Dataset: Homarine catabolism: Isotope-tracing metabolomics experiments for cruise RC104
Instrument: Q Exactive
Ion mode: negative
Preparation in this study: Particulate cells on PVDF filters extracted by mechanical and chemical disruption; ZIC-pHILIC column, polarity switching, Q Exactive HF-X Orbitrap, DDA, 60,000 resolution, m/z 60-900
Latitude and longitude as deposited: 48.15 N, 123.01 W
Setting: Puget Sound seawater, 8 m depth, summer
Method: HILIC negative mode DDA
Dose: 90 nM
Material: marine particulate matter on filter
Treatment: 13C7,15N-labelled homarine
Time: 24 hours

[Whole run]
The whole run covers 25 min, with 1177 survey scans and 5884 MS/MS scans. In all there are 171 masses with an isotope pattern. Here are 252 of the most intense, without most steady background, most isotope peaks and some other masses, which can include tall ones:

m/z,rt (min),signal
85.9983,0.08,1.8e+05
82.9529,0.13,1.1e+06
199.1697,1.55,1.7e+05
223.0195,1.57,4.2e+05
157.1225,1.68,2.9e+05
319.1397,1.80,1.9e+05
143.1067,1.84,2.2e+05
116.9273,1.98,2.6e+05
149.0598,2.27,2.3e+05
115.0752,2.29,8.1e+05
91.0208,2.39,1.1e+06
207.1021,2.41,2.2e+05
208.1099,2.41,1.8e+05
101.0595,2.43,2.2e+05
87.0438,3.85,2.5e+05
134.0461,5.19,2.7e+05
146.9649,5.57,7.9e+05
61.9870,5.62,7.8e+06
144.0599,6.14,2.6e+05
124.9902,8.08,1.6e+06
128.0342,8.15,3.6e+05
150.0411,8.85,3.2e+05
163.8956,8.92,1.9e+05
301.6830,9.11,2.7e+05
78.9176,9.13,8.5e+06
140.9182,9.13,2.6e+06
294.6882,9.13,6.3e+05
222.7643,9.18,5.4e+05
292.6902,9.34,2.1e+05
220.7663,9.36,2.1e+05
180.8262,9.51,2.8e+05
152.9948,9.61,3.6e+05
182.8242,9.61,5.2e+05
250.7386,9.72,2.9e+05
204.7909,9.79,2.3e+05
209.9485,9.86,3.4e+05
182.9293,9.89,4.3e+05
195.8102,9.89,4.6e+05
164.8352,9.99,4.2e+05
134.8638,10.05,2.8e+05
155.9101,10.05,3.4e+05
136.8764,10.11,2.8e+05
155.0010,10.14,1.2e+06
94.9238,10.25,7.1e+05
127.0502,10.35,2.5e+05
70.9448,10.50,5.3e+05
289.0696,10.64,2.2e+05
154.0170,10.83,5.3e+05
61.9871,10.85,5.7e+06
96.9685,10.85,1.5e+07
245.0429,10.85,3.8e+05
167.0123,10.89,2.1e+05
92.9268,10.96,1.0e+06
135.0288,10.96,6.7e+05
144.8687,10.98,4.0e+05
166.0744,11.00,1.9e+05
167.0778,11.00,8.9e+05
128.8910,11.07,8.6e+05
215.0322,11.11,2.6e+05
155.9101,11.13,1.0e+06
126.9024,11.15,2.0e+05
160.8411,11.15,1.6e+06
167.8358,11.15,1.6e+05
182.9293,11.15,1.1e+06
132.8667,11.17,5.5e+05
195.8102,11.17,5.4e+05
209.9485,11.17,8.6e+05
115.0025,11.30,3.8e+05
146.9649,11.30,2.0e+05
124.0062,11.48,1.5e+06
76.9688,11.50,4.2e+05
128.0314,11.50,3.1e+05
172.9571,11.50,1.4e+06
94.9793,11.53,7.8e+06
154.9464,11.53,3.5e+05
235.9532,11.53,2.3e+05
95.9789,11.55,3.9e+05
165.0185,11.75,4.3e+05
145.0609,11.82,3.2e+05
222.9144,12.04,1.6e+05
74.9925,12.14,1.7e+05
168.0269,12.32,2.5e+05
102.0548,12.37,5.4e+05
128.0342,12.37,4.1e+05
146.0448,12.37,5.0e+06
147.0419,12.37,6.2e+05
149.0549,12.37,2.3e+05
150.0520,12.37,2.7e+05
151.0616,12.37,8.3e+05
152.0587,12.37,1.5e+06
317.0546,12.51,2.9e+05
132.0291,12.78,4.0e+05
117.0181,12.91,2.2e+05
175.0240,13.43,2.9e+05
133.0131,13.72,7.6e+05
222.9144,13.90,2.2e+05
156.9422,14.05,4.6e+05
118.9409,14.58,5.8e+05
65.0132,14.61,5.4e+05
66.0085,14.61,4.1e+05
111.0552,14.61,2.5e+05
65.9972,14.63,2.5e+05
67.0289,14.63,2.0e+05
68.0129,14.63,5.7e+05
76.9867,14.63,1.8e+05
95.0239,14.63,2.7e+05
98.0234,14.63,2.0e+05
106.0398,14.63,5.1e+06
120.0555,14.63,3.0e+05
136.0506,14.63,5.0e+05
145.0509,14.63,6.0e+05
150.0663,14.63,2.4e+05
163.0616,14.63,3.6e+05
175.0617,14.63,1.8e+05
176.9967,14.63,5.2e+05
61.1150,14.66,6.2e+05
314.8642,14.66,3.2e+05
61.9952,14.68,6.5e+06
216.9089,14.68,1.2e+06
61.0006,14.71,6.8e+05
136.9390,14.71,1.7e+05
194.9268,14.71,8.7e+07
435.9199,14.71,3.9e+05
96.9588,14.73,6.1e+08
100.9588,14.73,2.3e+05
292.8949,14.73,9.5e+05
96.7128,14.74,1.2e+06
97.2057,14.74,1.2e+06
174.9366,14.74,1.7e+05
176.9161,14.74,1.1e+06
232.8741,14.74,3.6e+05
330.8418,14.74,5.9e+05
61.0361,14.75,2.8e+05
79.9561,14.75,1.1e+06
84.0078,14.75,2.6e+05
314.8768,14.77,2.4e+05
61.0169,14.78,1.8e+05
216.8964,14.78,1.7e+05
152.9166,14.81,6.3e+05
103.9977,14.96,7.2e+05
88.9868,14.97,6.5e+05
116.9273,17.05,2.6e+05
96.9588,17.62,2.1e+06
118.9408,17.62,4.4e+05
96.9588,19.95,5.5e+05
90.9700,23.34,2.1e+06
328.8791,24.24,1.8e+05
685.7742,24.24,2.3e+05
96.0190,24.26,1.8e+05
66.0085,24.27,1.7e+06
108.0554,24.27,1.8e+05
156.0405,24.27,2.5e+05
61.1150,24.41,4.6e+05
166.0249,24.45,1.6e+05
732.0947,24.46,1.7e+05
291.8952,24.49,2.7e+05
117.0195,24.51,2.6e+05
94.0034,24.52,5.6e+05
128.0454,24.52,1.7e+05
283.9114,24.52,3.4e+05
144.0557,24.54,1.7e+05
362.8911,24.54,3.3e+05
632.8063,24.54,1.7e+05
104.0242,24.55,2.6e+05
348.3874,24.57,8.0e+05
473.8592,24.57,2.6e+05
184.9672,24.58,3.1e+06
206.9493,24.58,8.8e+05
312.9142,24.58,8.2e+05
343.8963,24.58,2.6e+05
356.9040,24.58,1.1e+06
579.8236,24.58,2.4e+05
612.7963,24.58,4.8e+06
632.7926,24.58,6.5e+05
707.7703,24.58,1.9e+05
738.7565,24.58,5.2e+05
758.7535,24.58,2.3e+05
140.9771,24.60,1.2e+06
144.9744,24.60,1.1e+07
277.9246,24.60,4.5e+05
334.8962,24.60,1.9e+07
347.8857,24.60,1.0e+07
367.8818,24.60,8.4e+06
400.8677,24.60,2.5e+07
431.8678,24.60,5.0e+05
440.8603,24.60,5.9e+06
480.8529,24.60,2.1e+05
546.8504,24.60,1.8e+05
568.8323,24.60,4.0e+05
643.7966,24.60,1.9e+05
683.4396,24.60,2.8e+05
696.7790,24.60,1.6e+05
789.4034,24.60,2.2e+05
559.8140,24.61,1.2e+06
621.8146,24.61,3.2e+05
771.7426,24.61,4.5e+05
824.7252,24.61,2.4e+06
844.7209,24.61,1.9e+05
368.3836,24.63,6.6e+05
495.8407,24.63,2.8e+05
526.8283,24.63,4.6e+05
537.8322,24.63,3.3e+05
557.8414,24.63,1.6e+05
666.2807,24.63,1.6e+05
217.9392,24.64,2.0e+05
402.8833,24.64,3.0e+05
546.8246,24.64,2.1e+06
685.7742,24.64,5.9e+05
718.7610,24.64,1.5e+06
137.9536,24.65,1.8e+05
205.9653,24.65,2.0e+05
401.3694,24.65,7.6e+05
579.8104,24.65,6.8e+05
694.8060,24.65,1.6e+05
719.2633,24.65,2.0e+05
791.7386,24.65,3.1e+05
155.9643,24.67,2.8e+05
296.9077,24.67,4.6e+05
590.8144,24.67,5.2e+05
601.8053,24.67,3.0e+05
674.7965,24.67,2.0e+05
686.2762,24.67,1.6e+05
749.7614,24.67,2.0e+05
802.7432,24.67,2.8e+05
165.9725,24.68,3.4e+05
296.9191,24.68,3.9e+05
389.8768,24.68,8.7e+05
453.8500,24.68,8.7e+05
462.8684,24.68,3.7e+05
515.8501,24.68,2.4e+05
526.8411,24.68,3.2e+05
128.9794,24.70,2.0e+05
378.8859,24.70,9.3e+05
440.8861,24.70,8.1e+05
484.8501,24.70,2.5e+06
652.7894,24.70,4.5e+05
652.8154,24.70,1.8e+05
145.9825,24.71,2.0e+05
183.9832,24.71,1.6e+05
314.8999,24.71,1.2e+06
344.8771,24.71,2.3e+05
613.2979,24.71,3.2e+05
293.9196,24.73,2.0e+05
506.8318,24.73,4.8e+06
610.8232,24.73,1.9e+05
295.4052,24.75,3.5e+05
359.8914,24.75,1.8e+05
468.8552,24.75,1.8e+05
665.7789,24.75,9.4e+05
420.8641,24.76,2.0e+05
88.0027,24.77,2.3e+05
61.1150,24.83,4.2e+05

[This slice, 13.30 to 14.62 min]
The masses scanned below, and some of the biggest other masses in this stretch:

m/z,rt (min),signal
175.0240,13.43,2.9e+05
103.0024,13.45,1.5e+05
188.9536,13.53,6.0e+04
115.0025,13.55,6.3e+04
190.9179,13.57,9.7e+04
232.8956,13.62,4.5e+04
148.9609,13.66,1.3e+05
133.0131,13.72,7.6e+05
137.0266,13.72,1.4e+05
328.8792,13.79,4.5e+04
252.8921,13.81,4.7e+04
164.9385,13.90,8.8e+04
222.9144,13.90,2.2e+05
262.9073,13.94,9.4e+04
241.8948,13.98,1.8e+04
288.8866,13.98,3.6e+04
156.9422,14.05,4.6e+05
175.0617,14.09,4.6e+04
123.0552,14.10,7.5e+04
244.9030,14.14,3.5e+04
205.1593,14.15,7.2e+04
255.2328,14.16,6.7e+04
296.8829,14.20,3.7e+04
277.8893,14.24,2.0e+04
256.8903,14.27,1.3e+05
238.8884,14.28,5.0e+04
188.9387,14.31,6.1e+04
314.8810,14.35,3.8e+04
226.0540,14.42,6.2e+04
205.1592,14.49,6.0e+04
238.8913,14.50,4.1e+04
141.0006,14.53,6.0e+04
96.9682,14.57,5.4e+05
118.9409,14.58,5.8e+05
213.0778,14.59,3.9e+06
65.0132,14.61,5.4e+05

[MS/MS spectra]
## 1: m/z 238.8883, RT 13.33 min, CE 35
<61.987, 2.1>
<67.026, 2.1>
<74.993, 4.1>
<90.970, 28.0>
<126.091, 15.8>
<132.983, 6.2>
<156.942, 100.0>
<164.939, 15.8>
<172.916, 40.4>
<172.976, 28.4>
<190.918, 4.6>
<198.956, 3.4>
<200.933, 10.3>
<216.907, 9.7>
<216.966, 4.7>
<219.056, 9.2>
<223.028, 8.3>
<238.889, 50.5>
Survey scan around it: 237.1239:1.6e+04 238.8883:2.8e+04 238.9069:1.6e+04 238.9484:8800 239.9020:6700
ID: Reads as inorganic or metal-containing ion. Confidence 0.80.

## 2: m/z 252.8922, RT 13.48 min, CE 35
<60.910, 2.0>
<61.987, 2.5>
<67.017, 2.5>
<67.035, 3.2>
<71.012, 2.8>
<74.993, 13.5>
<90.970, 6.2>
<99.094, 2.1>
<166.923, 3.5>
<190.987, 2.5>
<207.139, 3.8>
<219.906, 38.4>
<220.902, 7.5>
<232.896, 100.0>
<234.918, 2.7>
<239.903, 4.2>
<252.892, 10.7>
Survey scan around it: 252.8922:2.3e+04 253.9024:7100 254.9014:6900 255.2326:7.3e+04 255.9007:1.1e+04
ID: Reads as inorganic or metal-containing ion. Confidence 0.80.

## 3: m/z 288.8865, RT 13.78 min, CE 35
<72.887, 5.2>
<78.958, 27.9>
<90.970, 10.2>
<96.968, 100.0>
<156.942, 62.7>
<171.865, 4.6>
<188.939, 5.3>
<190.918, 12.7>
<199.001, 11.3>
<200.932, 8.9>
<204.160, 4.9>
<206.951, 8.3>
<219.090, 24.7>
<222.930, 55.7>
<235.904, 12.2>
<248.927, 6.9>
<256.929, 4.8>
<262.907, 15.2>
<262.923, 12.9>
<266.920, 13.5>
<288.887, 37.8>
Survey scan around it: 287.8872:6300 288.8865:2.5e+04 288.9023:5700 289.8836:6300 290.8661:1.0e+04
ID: Reads as inorganic or metal-containing ion. Confidence 0.65.

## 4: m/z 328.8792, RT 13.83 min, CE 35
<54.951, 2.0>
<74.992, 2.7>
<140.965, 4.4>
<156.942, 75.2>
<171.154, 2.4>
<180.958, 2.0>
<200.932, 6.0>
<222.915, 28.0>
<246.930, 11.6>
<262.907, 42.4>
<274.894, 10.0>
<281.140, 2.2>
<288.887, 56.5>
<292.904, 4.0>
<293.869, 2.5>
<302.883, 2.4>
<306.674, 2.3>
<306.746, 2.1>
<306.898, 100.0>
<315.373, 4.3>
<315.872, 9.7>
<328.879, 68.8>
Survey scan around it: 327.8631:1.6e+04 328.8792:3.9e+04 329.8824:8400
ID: Reads as inorganic or metal-containing ion. Confidence 0.80.

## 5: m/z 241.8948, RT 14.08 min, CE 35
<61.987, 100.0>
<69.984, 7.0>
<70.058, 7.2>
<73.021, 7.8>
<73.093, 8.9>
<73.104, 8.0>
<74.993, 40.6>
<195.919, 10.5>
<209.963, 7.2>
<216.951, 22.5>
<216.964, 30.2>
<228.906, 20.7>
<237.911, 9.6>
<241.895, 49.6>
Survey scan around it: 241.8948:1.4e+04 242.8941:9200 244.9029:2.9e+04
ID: Reads as inorganic or metal-containing ion. Confidence 0.65.

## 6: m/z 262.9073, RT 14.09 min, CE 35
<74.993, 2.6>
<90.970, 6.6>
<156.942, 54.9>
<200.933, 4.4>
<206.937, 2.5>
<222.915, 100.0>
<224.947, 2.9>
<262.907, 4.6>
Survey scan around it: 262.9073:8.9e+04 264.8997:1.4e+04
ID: Reads as inorganic or metal-containing ion. Confidence 0.80.

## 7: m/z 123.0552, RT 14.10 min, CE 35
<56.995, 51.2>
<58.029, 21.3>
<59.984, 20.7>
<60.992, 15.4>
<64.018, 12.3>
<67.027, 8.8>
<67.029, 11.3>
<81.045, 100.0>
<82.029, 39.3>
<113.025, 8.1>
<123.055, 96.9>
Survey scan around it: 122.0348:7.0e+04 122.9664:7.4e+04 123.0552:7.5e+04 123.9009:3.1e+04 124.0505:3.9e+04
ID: Mass differences fit C2H2O to 81.045. The spectrum may be mixed.

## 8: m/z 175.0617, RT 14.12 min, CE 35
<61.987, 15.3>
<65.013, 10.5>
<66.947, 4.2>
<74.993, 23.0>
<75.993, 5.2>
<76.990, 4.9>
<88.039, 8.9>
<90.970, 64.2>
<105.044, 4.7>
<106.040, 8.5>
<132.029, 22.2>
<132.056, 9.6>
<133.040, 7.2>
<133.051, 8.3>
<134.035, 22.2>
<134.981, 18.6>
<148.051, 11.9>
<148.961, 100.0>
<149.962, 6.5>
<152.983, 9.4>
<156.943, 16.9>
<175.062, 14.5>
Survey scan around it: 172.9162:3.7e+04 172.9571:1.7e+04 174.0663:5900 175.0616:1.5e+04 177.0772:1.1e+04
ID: Ion formula probably C7H11O5-. A better scan would help confirm this. Some main peaks are unassigned, so the spectrum may be mixed.

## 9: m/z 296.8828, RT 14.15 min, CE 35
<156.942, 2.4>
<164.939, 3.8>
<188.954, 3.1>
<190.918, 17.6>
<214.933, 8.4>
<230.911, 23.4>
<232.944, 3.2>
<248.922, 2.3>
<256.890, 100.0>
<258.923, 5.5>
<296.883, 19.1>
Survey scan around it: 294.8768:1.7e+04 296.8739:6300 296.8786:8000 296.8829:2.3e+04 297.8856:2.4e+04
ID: Reads as inorganic or metal-containing ion. Confidence 0.80.

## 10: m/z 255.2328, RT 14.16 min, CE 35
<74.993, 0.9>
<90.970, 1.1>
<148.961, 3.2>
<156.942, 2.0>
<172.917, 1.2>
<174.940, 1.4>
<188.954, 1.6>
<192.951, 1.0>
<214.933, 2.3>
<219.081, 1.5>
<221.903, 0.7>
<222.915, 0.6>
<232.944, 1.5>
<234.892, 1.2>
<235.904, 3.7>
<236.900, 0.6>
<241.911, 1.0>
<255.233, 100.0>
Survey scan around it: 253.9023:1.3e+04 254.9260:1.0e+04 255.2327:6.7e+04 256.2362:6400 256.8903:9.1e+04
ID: C16H31O2-; most likely C16H32O2 as [M-H]-. No structure assigned.

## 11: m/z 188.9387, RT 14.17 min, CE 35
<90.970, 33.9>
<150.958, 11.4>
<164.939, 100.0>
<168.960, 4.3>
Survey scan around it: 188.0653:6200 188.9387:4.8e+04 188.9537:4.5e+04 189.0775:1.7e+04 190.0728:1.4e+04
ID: Reads as inorganic or metal-containing ion. Confidence 0.80. The spectrum may be mixed.

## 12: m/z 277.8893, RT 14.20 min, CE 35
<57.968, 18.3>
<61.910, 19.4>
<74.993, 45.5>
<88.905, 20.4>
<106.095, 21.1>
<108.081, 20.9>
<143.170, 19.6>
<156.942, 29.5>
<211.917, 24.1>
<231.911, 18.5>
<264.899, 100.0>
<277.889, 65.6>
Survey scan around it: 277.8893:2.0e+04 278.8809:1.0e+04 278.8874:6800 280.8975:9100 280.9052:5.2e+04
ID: Reads as inorganic or metal-containing ion. Confidence 0.65.

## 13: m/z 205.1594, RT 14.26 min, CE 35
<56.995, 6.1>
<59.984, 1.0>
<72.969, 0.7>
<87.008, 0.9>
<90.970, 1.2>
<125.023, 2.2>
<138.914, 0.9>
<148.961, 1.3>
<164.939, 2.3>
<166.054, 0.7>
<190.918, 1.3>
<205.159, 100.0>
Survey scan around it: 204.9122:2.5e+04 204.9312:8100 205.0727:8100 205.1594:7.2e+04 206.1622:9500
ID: Ion formula probably C14H21O-. A better scan would help confirm this.

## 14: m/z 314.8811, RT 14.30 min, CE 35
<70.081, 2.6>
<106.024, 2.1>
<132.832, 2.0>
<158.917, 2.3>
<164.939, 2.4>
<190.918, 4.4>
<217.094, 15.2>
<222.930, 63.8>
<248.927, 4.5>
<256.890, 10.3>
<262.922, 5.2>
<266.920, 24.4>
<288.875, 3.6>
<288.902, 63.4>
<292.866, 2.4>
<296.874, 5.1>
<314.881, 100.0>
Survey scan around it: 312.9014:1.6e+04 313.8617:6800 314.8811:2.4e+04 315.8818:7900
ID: Reads as inorganic or metal-containing ion. A better scan would help confirm this. Confidence 0.78.

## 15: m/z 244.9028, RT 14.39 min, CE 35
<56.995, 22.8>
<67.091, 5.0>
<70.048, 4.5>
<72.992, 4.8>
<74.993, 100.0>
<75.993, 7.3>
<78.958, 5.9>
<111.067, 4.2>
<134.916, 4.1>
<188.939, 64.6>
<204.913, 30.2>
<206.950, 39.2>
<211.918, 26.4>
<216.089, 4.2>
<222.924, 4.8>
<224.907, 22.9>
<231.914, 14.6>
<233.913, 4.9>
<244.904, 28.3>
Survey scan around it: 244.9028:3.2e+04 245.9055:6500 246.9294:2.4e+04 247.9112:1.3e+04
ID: Reads as inorganic or metal-containing ion. Confidence 0.80.

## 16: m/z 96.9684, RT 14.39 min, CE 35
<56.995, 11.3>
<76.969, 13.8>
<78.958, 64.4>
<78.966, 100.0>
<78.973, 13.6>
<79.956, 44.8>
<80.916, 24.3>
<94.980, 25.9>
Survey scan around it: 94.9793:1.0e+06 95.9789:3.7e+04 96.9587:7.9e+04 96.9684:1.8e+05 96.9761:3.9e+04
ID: Reads as inorganic or metal-containing ion. Confidence 0.80.

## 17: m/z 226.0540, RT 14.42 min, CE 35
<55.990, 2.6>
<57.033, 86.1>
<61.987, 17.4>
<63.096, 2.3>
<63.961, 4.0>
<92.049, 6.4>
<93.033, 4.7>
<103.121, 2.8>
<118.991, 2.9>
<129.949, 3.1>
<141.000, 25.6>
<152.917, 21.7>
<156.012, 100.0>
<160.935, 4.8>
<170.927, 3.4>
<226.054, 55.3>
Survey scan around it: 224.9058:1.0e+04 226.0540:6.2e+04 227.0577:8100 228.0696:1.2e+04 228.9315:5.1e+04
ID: Ion formula probably C10H12NO3S-. The call may need more than this one scan.

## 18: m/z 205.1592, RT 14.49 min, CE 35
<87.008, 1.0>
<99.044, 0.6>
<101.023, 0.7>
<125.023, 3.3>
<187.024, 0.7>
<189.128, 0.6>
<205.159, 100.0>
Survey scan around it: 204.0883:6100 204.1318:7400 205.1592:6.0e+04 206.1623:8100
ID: Ion formula probably C14H21O-. A better scan would help confirm this.

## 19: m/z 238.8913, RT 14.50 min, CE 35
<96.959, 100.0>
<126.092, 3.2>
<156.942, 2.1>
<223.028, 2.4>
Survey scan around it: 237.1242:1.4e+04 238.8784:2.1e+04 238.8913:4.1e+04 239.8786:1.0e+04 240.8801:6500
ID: Reads as inorganic or metal-containing ion. Confidence 0.80.

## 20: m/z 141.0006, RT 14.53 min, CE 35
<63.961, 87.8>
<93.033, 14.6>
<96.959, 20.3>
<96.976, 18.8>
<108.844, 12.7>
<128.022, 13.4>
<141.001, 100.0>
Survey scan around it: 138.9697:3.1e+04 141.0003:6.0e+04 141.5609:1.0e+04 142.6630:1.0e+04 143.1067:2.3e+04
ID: Reads as inorganic or metal-containing ion. Confidence 0.65.

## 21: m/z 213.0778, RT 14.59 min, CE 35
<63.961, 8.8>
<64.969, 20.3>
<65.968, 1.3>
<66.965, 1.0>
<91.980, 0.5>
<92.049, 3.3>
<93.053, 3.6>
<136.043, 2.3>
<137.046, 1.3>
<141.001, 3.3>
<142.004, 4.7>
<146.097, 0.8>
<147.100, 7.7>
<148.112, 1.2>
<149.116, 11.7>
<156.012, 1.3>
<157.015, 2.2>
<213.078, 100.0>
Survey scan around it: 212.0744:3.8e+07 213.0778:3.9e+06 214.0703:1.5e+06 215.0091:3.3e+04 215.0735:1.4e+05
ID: Mass differences fit C4H8 to 157.015. Small ions: 157.015 C6H5O5-.

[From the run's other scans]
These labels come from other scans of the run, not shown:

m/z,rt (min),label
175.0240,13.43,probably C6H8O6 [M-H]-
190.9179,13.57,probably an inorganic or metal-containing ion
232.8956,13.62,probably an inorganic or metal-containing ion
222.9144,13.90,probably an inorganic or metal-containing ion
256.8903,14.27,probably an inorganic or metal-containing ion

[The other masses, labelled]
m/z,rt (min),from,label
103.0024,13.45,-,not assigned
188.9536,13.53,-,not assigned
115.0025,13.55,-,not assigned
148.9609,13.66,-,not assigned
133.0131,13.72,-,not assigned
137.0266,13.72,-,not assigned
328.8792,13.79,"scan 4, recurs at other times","probably an inorganic or metal-containing ion (perhaps background, or a peak's tail)"
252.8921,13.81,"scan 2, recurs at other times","probably an inorganic or metal-containing ion (perhaps background, or a peak's tail)"
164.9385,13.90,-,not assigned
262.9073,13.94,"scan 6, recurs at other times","probably an inorganic or metal-containing ion (perhaps background, or a peak's tail)"
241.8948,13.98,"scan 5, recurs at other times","probably an inorganic or metal-containing ion (perhaps background, or a peak's tail)"
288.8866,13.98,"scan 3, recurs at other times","probably an inorganic or metal-containing ion (perhaps background, or a peak's tail)"
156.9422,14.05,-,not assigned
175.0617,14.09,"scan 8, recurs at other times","tentatively C7H11O5- (the spectrum may be mixed) (perhaps background, or a peak's tail)"
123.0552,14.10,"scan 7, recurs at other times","not assigned (perhaps background, or a peak's tail)"
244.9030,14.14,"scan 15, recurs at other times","probably an inorganic or metal-containing ion (perhaps background, or a peak's tail)"
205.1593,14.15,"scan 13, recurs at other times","tentatively C14H21O- (perhaps background, or a peak's tail)"
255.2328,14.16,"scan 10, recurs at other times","probably C16H32O2 [M-H]- (perhaps background, or a peak's tail)"
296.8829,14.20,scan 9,probably an inorganic or metal-containing ion
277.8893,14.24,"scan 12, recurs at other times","probably an inorganic or metal-containing ion (perhaps background, or a peak's tail)"
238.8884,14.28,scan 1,probably an inorganic or metal-containing ion
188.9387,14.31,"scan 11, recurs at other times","probably an inorganic or metal-containing ion (perhaps background, or a peak's tail)"
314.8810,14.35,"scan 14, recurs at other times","probably an inorganic or metal-containing ion (perhaps background, or a peak's tail)"
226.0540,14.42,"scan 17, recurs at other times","tentatively C10H12NO3S- (perhaps background, or a peak's tail)"
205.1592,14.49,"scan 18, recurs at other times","tentatively C14H21O- (perhaps background, or a peak's tail)"
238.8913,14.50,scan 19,probably an inorganic or metal-containing ion
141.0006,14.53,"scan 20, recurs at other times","probably an inorganic or metal-containing ion (perhaps background, or a peak's tail)"
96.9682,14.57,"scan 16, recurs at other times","probably an inorganic or metal-containing ion (perhaps background, or a peak's tail)"
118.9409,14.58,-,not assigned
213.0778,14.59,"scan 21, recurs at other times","not assigned (perhaps background, or a peak's tail)"
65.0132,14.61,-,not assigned